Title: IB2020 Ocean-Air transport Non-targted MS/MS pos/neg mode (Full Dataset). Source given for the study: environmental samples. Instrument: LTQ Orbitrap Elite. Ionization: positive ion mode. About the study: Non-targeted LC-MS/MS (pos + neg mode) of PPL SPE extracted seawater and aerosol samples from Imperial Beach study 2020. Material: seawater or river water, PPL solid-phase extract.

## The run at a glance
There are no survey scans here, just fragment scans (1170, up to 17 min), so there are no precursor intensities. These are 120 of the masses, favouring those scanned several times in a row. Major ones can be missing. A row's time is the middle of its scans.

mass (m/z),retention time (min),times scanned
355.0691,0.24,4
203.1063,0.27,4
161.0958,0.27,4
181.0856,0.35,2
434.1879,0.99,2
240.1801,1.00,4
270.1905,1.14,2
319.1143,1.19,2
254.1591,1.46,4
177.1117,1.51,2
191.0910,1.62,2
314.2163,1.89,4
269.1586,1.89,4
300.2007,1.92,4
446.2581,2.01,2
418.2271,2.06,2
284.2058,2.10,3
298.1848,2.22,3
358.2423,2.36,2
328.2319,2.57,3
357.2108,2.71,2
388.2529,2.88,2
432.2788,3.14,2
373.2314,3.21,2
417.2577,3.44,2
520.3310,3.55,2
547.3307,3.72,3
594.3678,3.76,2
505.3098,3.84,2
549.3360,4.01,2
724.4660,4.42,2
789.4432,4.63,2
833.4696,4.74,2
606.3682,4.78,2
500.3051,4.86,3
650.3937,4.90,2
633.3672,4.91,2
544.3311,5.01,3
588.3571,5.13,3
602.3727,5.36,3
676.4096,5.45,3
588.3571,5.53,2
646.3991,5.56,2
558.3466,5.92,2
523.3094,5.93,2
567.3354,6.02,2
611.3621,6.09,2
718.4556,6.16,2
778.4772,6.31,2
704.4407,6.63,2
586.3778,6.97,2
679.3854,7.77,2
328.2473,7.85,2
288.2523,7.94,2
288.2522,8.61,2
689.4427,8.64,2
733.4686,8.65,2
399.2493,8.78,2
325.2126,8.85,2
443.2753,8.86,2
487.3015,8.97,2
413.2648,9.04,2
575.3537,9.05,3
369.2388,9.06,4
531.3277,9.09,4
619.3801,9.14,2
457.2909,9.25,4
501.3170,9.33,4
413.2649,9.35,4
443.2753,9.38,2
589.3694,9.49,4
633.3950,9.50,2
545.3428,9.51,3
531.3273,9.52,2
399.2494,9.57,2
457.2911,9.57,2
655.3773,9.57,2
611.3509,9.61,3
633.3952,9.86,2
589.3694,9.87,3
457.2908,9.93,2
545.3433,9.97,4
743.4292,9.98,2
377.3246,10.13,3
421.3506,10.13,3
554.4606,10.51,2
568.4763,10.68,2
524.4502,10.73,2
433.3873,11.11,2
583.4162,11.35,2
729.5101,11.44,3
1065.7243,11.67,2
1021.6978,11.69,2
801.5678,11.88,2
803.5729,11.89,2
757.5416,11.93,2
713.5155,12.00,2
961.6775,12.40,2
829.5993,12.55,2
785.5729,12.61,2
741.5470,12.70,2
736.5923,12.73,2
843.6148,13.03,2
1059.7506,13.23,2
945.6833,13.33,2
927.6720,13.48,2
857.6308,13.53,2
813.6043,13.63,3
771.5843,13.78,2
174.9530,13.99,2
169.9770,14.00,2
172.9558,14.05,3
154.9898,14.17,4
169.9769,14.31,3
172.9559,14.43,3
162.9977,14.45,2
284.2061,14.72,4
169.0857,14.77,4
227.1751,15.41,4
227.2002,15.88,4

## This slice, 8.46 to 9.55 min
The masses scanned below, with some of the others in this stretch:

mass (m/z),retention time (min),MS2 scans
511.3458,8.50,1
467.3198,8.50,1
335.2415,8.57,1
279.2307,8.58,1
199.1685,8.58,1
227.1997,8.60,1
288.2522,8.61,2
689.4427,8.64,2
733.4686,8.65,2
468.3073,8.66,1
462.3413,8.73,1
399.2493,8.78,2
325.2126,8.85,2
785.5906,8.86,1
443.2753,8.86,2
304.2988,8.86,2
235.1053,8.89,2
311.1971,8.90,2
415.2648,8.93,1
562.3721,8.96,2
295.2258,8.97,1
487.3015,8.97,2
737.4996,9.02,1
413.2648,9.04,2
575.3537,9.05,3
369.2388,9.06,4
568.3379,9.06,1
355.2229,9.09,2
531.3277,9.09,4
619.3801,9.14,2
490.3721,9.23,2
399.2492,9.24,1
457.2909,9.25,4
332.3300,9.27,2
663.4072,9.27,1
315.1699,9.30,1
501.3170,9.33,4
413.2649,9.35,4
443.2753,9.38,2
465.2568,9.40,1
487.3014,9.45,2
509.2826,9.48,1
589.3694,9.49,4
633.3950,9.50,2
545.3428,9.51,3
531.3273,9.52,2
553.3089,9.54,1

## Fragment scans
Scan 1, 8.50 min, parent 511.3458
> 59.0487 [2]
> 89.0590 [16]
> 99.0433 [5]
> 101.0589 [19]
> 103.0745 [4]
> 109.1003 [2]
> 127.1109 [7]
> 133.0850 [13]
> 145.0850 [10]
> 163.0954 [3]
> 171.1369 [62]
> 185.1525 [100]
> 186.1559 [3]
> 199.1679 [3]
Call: Composition C25H51O10+; not identified further.
Peak formulas, by exact mass: 185.1525 C11H21O2+; 171.1369 C10H19O2+; 145.0850 C7H13O3+; 133.0850 C6H13O3+; 127.1109 C8H15O+; 103.0745 C5H11O2+; 101.0589 C5H9O2+; 99.0433 C5H7O2+; 89.0590 C4H9O2+

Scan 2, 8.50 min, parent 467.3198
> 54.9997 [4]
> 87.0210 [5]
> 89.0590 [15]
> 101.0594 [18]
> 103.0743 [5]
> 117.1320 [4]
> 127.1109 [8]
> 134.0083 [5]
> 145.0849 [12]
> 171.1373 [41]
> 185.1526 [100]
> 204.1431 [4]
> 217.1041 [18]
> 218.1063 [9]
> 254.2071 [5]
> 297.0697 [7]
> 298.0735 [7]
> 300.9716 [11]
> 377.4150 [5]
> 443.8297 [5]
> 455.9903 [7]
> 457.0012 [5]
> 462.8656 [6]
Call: Tentative formulas, best first: C23H47O9+, score 0.64. Top candidate: [M+H]+ of C23H46O9. Under C23H47O9+: assigned ions: 185.1526 C11H21O2+, 171.1373 C10H19O2+, 145.0849 C7H13O3+, 127.1109 C8H15O+, 103.0743 C5H11O2+, 101.0594 C5H9O2+, 89.0590 C4H9O2+. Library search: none.

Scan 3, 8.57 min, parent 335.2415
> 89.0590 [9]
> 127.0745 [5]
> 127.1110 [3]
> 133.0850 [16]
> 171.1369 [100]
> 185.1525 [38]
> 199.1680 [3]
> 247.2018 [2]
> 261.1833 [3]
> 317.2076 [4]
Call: Likely formula C17H34O6 ([M+H]+, ion C17H35O6+).
Peak formulas, by exact mass: 185.1525 C11H21O2+; 171.1369 C10H19O2+; 133.0850 C6H13O3+; 127.0745 C7H11O2+; 89.0590 C4H9O2+
Possible structures for C17H34O6 [M+H]+ (probability): 2-[2-[2-(2-methoxyethoxy)ethoxy]ethoxy]ethyl octanoate, CCCCCCCC(=O)OCCOCCOCCOCCOC, p=15%; 2-[2-[2-(2-hydroxyethoxy)ethoxy]ethoxy]ethyl nonanoate, CCCCCCCCC(=O)OCCOCCOCCOCCO, p=5%; not listed, p=80%

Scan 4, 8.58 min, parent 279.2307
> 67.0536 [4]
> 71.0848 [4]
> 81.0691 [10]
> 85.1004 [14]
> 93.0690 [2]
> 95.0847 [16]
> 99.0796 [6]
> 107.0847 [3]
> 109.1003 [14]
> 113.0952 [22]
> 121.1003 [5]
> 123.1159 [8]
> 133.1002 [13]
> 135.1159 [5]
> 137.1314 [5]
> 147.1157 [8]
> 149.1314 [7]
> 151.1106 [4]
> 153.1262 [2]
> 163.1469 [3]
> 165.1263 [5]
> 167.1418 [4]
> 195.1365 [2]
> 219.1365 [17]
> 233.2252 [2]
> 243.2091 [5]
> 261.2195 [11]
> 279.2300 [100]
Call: Composition C18H31O2+; not identified further.
Peak formulas, by exact mass: 279.2300 C18H31O2+ precursor; 261.2195 C18H29O+ loss of H2O; 243.2091 C18H27+ loss of 2 H2O; 233.2252 C17H29+ loss of CH2O2; 195.1365 C12H19O2+ loss of C6H12; 167.1418 C11H19O+; 165.1263 C11H17O+; 163.1469 C12H19+; 153.1262 C10H17O+; 151.1106 C10H15O+; 149.1314 C11H17+; 147.1157 C11H15+; 137.1314 C10H17+; 135.1159 C10H15+; 133.1002 C10H13+; 123.1159 C9H15+; 121.1003 C9H13+; 113.0952 C7H13O+; 109.1003 C8H13+; 107.0847 C8H11+; 99.0796 C6H11O+; 95.0847 C7H11+; 93.0690 C7H9+; 85.1004 C6H13+; 81.0691 C6H9+; 71.0848 C5H11+; 67.0536 C5H7+

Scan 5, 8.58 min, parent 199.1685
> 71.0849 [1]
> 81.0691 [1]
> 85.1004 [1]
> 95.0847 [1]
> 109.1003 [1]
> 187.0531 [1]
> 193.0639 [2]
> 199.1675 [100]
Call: Likely formula C12H22O2 ([M+H]+, ion C12H23O2+).
Peak formulas, by exact mass: 199.1675 C12H23O2+ precursor; 109.1003 C8H13+ loss of C4H10O2; 95.0847 C7H11+; 85.1004 C6H13+; 81.0691 C6H9+; 71.0849 C5H11+
Possible structures for C12H22O2 [M+H]+ (probability): 3-Oxododecanal, CCCCCCCCCC(=O)CC=O, p=33%; not listed, p=67%

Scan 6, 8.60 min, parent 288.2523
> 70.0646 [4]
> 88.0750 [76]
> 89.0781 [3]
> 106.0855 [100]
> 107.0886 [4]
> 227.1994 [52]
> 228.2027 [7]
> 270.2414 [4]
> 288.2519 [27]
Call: C16H33NO3, seen as [M+H]+. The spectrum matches Lauryl diethanolamide, N(CCO)(CCO)C(=O)CCCCCCCCCCC (MSI level 2). Branching and double-bond position are not determined by this spectrum. Belongs to Fatty Acyls.
Peak formulas, by exact mass: 288.2519 C16H34NO3+ precursor; 270.2414 C16H32NO2+ loss of H2O; 227.1994 C14H27O2+ loss of C2H7NO; 106.0855 C4H12NO2+; 88.0750 C4H10NO+; 70.0646 C4H8N+

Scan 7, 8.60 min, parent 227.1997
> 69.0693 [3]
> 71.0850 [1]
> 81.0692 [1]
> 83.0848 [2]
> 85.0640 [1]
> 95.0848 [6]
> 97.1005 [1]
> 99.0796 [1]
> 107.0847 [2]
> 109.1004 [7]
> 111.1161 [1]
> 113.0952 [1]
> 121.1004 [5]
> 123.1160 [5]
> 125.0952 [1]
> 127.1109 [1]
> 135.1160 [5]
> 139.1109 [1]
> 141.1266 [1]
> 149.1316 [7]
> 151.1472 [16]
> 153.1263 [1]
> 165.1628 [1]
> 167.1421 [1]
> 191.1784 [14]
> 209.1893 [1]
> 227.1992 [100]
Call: Composition C14H27O2+; not identified further.
Peak formulas, by exact mass: 227.1992 C14H27O2+ precursor; 209.1893 C14H25O+ loss of H2O; 191.1784 C14H23+ loss of 2 H2O; 167.1421 C11H19O+ loss of C3H8O; 165.1628 C12H21+ loss of C2H6O2; 153.1263 C10H17O+ loss of C4H10O; 151.1472 C11H19+ loss of C3H8O2; 149.1316 C11H17+; 141.1266 C9H17O+ loss of C5H10O; 139.1109 C9H15O+ loss of C5H12O; 127.1109 C8H15O+; 125.0952 C8H13O+; 123.1160 C9H15+; 121.1004 C9H13+; 111.1161 C8H15+; 109.1004 C8H13+; 107.0847 C8H11+; 99.0796 C6H11O+; 97.1005 C7H13+; 95.0848 C7H11+; 85.0640 C5H9O+; 83.0848 C6H11+; 81.0692 C6H9+; 71.0850 C5H11+; 69.0693 C5H9+

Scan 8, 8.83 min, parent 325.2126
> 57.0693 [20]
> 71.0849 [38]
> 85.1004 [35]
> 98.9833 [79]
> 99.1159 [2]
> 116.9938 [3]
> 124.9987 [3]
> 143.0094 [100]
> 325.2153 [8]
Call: Likely formula C15H33O5P ([M+H]+, ion C15H34O5P+). Likely class: Organic phosphoric acids and derivatives.
Peak formulas, by exact mass: 325.2153 C15H34O5P+ precursor; 143.0094 C2H8O5P+; 98.9833 H4O4P+; 85.1004 C6H13+; 71.0849 C5H11+; 57.0693 C4H9+
Possible structures for C15H33O5P [M+H]+ (probability): 2-hydroxyethyl tridecyl hydrogen phosphate, CCCCCCCCCCCCCOP(=O)(O)OCCO, p=19%; 2-tridecoxyethyl dihydrogen phosphate, CCCCCCCCCCCCCOCCOP(=O)(O)O, p=6%; not listed, p=75%

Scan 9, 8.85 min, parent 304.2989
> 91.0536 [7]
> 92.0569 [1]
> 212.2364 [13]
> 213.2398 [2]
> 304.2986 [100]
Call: Benzododecinium, CCCCCCCCCCCC[N+](C)(C)Cc1ccccc1 or a close isomer (C21H38N, [M]+). Likely class: Benzene and substituted derivatives.
Peak formulas, by exact mass: 304.2986 C21H38N+ precursor; 212.2364 C14H30N+ loss of C7H8; 91.0536 C7H7+

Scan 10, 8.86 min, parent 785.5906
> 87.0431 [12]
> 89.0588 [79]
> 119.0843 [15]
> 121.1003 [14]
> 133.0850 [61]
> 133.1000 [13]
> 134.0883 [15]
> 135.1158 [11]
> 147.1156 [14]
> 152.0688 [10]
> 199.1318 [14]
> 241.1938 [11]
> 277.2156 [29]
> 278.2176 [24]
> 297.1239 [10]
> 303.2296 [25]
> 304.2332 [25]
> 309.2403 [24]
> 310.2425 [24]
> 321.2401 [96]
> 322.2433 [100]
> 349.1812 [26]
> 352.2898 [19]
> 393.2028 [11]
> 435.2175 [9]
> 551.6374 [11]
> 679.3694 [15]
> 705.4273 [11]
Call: Composition C48H81O8+; not identified further. This scan alone may not settle the call.
Peak formulas, by exact mass: 393.2028 C25H29O4+; 321.2401 C20H33O3+; 309.2403 C19H33O3+; 303.2296 C20H31O2+; 241.1938 C18H25+; 199.1318 C11H19O3+; 147.1156 C11H15+; 135.1158 C10H15+; 133.1000 C10H13+; 121.1003 C9H13+; 119.0843 C9H11+; 87.0431 C4H7O2+

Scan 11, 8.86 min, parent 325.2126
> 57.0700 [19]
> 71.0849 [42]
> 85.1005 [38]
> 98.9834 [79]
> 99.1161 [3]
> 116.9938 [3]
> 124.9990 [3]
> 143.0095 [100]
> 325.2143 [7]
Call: Likely formula C15H33O5P ([M+H]+, ion C15H34O5P+). Likely class: Organic phosphoric acids and derivatives.
Peak formulas, by exact mass: 325.2143 C15H34O5P+ precursor; 143.0095 C2H8O5P+; 98.9834 H4O4P+; 85.1005 C6H13+; 71.0849 C5H11+; 57.0700 C4H9+
Possible structures for C15H33O5P [M+H]+ (probability): 2-hydroxyethyl tridecyl hydrogen phosphate, CCCCCCCCCCCCCOP(=O)(O)OCCO, p=19%; 2-tridecoxyethyl dihydrogen phosphate, CCCCCCCCCCCCCOCCOP(=O)(O)O, p=6%; not listed, p=75%

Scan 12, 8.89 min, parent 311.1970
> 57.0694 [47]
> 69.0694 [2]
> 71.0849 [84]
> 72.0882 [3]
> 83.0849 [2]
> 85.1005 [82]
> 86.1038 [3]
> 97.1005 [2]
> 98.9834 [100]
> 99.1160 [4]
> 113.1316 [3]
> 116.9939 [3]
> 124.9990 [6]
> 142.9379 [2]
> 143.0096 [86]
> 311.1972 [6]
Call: Likely formula C14H31O5P ([M+H]+, ion C14H32O5P+). Likely class: Organic phosphoric acids and derivatives.
Peak formulas, by exact mass: 311.1972 C14H32O5P+ precursor; 143.0096 C2H8O5P+; 124.9990 C2H6O4P+; 99.1160 C7H15+; 98.9834 H4O4P+; 85.1005 C6H13+; 71.0849 C5H11+; 57.0694 C4H9+

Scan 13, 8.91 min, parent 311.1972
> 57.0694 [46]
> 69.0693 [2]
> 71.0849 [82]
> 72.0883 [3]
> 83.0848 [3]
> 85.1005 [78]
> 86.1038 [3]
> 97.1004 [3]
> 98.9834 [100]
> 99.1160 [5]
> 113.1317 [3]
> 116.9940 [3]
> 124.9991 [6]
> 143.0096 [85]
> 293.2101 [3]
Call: Likely formula C14H31O5P ([M+H]+, ion C14H32O5P+). Likely class: Organic phosphoric acids and derivatives.
Peak formulas, by exact mass: 143.0096 C2H8O5P+; 124.9991 C2H6O4P+; 99.1160 C7H15+; 98.9834 H4O4P+; 85.1005 C6H13+; 71.0849 C5H11+; 57.0694 C4H9+

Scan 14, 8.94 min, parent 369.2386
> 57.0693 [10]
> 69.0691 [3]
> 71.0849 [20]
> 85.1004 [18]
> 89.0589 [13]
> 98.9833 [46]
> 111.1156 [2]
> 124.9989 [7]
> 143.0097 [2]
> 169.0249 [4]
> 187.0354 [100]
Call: Likely formula C17H37O6P ([M+H]+, ion C17H38O6P+). Likely class: Organic phosphoric acids and derivatives.
Peak formulas, by exact mass: 187.0354 C4H12O6P+; 124.9989 C2H6O4P+; 98.9833 H4O4P+; 89.0589 C4H9O2+; 85.1004 C6H13+; 71.0849 C5H11+; 57.0693 C4H9+
Possible structures for C17H37O6P [M+H]+ (probability): 2-(2-tridecoxyethoxy)ethyl dihydrogen phosphate, CCCCCCCCCCCCCOCCOCCOP(=O)(O)O, p=23%; 2-[2-(11-methyldodecoxy)ethoxy]ethyl dihydrogen phosphate, CC(C)CCCCCCCCCCOCCOCCOP(=O)(O)O, p=13%; not listed, p=64%

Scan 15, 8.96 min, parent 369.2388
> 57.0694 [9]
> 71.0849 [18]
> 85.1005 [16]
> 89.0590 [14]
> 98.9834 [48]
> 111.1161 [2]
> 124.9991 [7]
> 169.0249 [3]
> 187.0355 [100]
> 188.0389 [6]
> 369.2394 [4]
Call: Likely formula C17H37O6P ([M+H]+, ion C17H38O6P+). Likely class: Organic phosphoric acids and derivatives.
Peak formulas, by exact mass: 369.2394 C17H38O6P+ precursor; 187.0355 C4H12O6P+; 124.9991 C2H6O4P+; 98.9834 H4O4P+; 89.0590 C4H9O2+; 85.1005 C6H13+; 71.0849 C5H11+; 57.0694 C4H9+
Possible structures for C17H37O6P [M+H]+ (probability): 2-(2-tridecoxyethoxy)ethyl dihydrogen phosphate, CCCCCCCCCCCCCOCCOCCOP(=O)(O)O, p=23%; 2-[2-(11-methyldodecoxy)ethoxy]ethyl dihydrogen phosphate, CC(C)CCCCCCCCCCOCCOCCOP(=O)(O)O, p=13%; not listed, p=64%

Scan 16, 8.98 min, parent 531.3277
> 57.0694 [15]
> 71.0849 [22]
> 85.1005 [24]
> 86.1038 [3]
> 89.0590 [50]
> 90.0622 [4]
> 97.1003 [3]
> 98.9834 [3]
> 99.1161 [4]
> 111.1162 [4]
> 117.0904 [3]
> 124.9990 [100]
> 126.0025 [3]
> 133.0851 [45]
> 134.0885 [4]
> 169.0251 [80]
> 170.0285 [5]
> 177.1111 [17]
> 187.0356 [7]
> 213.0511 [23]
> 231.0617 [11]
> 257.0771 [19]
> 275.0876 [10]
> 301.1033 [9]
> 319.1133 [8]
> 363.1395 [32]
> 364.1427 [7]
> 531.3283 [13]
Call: Likely formula C24H51O10P ([M+H]+, ion C24H52O10P+). Likely class: Organic phosphoric acids and derivatives.
Peak formulas, by exact mass: 531.3283 C24H52O10P+ precursor; 363.1395 C12H28O10P+; 319.1133 C10H24O9P+; 301.1033 C10H22O8P+; 275.0876 C8H20O8P+; 257.0771 C8H18O7P+; 231.0617 C6H16O7P+; 213.0511 C6H14O6P+; 187.0356 C4H12O6P+; 177.1111 C8H17O4+; 169.0251 C4H10O5P+; 133.0851 C6H13O3+; 124.9990 C2H6O4P+; 89.0590 C4H9O2+; 85.1005 C6H13+; 71.0849 C5H11+; 57.0694 C4H9+
Possible structures for C24H51O10P [M+H]+ (probability): CCCCCCCCCCCCOCCOCCOCCOCCOCCOCCOP(=O)(O)O (in silico), p=21%; not listed, p=79%

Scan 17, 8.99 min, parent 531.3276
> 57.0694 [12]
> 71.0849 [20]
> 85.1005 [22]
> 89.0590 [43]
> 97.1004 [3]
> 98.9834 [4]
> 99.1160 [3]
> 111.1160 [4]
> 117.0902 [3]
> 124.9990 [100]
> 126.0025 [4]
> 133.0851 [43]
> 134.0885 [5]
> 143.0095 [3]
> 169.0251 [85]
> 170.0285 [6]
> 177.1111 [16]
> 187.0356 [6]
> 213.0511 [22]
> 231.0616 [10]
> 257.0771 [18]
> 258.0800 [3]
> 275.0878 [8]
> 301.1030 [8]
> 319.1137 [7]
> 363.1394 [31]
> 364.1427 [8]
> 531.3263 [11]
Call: Likely formula C24H51O10P ([M+H]+, ion C24H52O10P+). Likely class: Organic phosphoric acids and derivatives.
Peak formulas, by exact mass: 531.3263 C24H52O10P+ precursor; 363.1394 C12H28O10P+; 319.1137 C10H24O9P+; 301.1030 C10H22O8P+; 275.0878 C8H20O8P+; 257.0771 C8H18O7P+; 231.0616 C6H16O7P+; 213.0511 C6H14O6P+; 187.0356 C4H12O6P+; 177.1111 C8H17O4+; 169.0251 C4H10O5P+; 133.0851 C6H13O3+; 124.9990 C2H6O4P+; 89.0590 C4H9O2+; 85.1005 C6H13+; 71.0849 C5H11+; 57.0694 C4H9+
Possible structures for C24H51O10P [M+H]+ (probability): CCCCCCCCCCCCOCCOCCOCCOCCOCCOCCOP(=O)(O)O (in silico), p=21%; not listed, p=79%

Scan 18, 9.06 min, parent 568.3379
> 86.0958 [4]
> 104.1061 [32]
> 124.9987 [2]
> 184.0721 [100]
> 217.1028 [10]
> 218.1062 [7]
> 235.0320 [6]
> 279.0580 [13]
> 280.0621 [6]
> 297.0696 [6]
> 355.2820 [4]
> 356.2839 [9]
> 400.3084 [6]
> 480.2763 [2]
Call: Fragments are those of a lysophosphatidylcholine. Mass fits LPC 22:6, C30H50NO7P, as [M+H]+.
Peak formulas, by exact mass: 184.0721 C5H15NO4P+; 104.1061 C5H14NO+

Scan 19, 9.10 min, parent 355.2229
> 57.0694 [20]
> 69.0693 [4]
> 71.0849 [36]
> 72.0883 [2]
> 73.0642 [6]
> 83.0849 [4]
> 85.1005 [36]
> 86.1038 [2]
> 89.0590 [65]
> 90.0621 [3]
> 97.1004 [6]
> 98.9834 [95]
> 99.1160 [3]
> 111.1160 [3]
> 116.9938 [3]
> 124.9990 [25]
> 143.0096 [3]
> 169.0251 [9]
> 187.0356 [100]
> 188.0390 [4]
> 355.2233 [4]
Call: Likely formula C16H35O6P ([M+H]+, ion C16H36O6P+). Likely class: Organic phosphoric acids and derivatives.
Peak formulas, by exact mass: 355.2233 C16H36O6P+ precursor; 187.0356 C4H12O6P+; 169.0251 C4H10O5P+; 124.9990 C2H6O4P+; 98.9834 H4O4P+; 97.1004 C7H13+; 89.0590 C4H9O2+; 85.1005 C6H13+; 73.0642 C4H9O+; 71.0849 C5H11+; 57.0694 C4H9+
Possible structures for C16H35O6P [M+H]+ (probability): 2-(2-dodecoxyethoxy)ethyl dihydrogen phosphate, CCCCCCCCCCCCOCCOCCOP(=O)(O)O, p=46%; not listed, p=54%

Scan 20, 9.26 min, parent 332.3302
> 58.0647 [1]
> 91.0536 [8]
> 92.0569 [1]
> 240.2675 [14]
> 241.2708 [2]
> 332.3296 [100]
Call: Composition C23H42N+; not identified further. Likely class: Benzene and substituted derivatives.
Peak formulas, by exact mass: 332.3296 C23H42N+ precursor; 240.2675 C16H34N+ loss of C7H8; 91.0536 C7H7+; 58.0647 C3H8N+

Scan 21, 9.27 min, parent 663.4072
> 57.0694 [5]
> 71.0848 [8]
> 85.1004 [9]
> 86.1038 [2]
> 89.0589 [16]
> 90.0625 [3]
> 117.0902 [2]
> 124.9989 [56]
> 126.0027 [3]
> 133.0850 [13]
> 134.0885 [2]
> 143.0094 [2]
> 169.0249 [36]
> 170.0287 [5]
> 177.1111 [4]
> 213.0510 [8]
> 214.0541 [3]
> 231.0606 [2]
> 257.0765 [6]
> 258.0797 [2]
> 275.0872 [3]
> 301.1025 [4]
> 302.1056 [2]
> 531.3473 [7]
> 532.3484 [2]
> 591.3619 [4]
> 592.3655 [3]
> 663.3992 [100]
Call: By mass alone: 133.0850 C6H13O3+, 89.0589 C4H9O2+, 85.1004 C6H13+, 71.0848 C5H11+, 57.0694 C4H9+. Tentative formulas, best first: C32H60ClN4O8+, score 0.09. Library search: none.

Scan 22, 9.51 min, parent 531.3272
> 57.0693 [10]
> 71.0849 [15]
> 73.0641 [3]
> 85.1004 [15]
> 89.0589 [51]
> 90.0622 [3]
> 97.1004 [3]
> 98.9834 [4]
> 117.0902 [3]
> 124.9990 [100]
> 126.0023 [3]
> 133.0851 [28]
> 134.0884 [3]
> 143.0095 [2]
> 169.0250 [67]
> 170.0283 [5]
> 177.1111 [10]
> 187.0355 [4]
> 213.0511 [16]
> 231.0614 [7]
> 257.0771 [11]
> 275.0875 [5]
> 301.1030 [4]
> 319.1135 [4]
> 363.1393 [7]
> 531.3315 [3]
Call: Likely formula C24H51O10P ([M+H]+, ion C24H52O10P+). Likely class: Organic phosphoric acids and derivatives.
Peak formulas, by exact mass: 531.3315 C24H52O10P+ precursor; 363.1393 C12H28O10P+; 319.1135 C10H24O9P+; 301.1030 C10H22O8P+; 275.0875 C8H20O8P+; 257.0771 C8H18O7P+; 231.0614 C6H16O7P+; 213.0511 C6H14O6P+; 187.0355 C4H12O6P+; 177.1111 C8H17O4+; 169.0250 C4H10O5P+; 133.0851 C6H13O3+; 124.9990 C2H6O4P+; 89.0589 C4H9O2+; 85.1004 C6H13+; 71.0849 C5H11+; 57.0693 C4H9+
Possible structures for C24H51O10P [M+H]+ (probability): CCCCCCCCCCCCOCCOCCOCCOCCOCCOCCOP(=O)(O)O (in silico), p=21%; not listed, p=79%

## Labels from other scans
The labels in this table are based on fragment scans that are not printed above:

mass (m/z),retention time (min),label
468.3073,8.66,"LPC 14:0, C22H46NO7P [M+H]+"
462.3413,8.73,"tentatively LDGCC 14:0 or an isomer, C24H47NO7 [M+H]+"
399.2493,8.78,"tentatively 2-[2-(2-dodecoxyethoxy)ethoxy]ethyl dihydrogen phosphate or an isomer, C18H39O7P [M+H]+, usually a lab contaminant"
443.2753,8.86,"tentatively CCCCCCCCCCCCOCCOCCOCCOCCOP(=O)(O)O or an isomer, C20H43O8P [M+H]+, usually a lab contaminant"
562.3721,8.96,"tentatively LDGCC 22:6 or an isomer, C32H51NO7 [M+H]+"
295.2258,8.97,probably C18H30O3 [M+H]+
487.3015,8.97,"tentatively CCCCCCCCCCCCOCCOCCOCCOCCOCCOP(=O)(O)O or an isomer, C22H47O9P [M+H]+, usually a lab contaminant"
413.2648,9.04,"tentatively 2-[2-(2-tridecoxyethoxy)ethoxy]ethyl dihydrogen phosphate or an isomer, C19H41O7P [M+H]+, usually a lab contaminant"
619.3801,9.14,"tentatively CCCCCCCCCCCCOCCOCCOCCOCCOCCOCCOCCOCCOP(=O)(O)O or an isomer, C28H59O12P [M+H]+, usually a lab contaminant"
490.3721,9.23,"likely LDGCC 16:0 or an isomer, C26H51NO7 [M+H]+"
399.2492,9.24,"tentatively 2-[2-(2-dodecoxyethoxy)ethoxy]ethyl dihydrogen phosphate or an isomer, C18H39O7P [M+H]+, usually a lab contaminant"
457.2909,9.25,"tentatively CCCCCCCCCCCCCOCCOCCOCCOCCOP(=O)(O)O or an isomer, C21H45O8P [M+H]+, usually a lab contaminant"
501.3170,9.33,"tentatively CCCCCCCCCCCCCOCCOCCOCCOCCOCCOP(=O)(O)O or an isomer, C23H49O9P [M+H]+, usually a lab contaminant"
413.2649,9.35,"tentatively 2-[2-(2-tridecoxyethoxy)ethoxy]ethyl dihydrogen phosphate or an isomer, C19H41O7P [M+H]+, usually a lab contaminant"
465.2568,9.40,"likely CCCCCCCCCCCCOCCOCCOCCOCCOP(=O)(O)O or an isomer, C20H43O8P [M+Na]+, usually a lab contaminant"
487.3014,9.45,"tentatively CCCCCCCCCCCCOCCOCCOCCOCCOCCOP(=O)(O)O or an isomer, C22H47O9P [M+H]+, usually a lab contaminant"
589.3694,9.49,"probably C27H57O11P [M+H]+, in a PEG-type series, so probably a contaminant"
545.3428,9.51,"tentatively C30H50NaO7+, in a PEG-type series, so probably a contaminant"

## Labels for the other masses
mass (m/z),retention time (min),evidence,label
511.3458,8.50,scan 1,C25H51O10+
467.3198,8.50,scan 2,unlabelled
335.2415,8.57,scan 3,probably C17H34O6 [M+H]+
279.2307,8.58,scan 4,C18H31O2+
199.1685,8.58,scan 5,probably C12H22O2 [M+H]+
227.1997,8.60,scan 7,C14H27O2+
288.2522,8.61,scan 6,"putatively Lauryl diethanolamide or an isomer, C16H33NO3 [M+H]+, usually a lab contaminant"
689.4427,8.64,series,"likely a PEG-type polymer or detergent, one of a series 44.026 Da apart in neutral mass"
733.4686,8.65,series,"likely a PEG-type polymer or detergent, one of a series 44.026 Da apart in neutral mass"
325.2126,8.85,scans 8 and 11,"probably C15H33O5P [M+H]+, in a PEG-type series, so probably a contaminant"
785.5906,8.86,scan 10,probably C48H81O8+
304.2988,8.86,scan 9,"Benzododecinium or an isomer, C21H38N [M]+, usually a lab contaminant"
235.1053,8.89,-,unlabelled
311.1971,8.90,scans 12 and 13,"probably C14H31O5P [M+H]+, in a PEG-type series, so probably a contaminant"
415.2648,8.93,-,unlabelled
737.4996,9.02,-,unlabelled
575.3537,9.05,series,"likely a PEG-type polymer or detergent, one of a series 44.026 Da apart in neutral mass"
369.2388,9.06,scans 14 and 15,"probably C17H37O6P [M+H]+, in a PEG-type series, so probably a contaminant"
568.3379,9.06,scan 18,"LPC 22:6, C30H50NO7P [M+H]+"
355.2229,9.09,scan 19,"probably C16H35O6P [M+H]+, in a PEG-type series, so probably a contaminant"
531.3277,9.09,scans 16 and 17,"probably C24H51O10P [M+H]+, in a PEG-type series, so probably a contaminant"
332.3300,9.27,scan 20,C23H42N+
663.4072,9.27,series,"likely a PEG-type polymer or detergent, one of a series 44.026 Da apart in neutral mass"
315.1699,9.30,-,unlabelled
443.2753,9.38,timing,"probably [M+H]+ of the molecule that gives 465.2568 (likely CCCCCCCCCCCCOCCOCCOCCOCCOP(=O)(O)O or an isomer), usually a lab contaminant"
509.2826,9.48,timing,"probably [M+Na]+ of the molecule that gives 487.3014 (tentatively CCCCCCCCCCCCOCCOCCOCCOCCOCCOP(=O)(O)O or an isomer), usually a lab contaminant"
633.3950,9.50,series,"likely a PEG-type polymer or detergent, one of a series 44.026 Da apart in neutral mass"
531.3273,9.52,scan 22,"probably C24H51O10P [M+H]+, in a PEG-type series, so probably a contaminant"
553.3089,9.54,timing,"probably [M+Na]+ of the molecule that gives 531.3273 (C24H51O10P), in a PEG-type series, so probably a contaminant"

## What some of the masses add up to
- At 9.40 min, 2 masses probably come from one molecule, likely CCCCCCCCCCCCOCCOCCOCCOCCOP(=O)(O)O or an isomer (C20H43O8P), usually a lab contaminant: 465.2568 [M+Na]+ and 443.2753 [M+H]+.
- At 9.45 min, 2 masses probably come from one molecule, tentatively CCCCCCCCCCCCOCCOCCOCCOCCOCCOP(=O)(O)O or an isomer (C22H47O9P), usually a lab contaminant: 487.3014 [M+H]+ and 509.2826 [M+Na]+.
- At 9.52 min, 2 masses probably come from one molecule, C24H51O10P, in a PEG-type series, so probably a contaminant: 531.3273 [M+H]+ and 553.3089 [M+Na]+.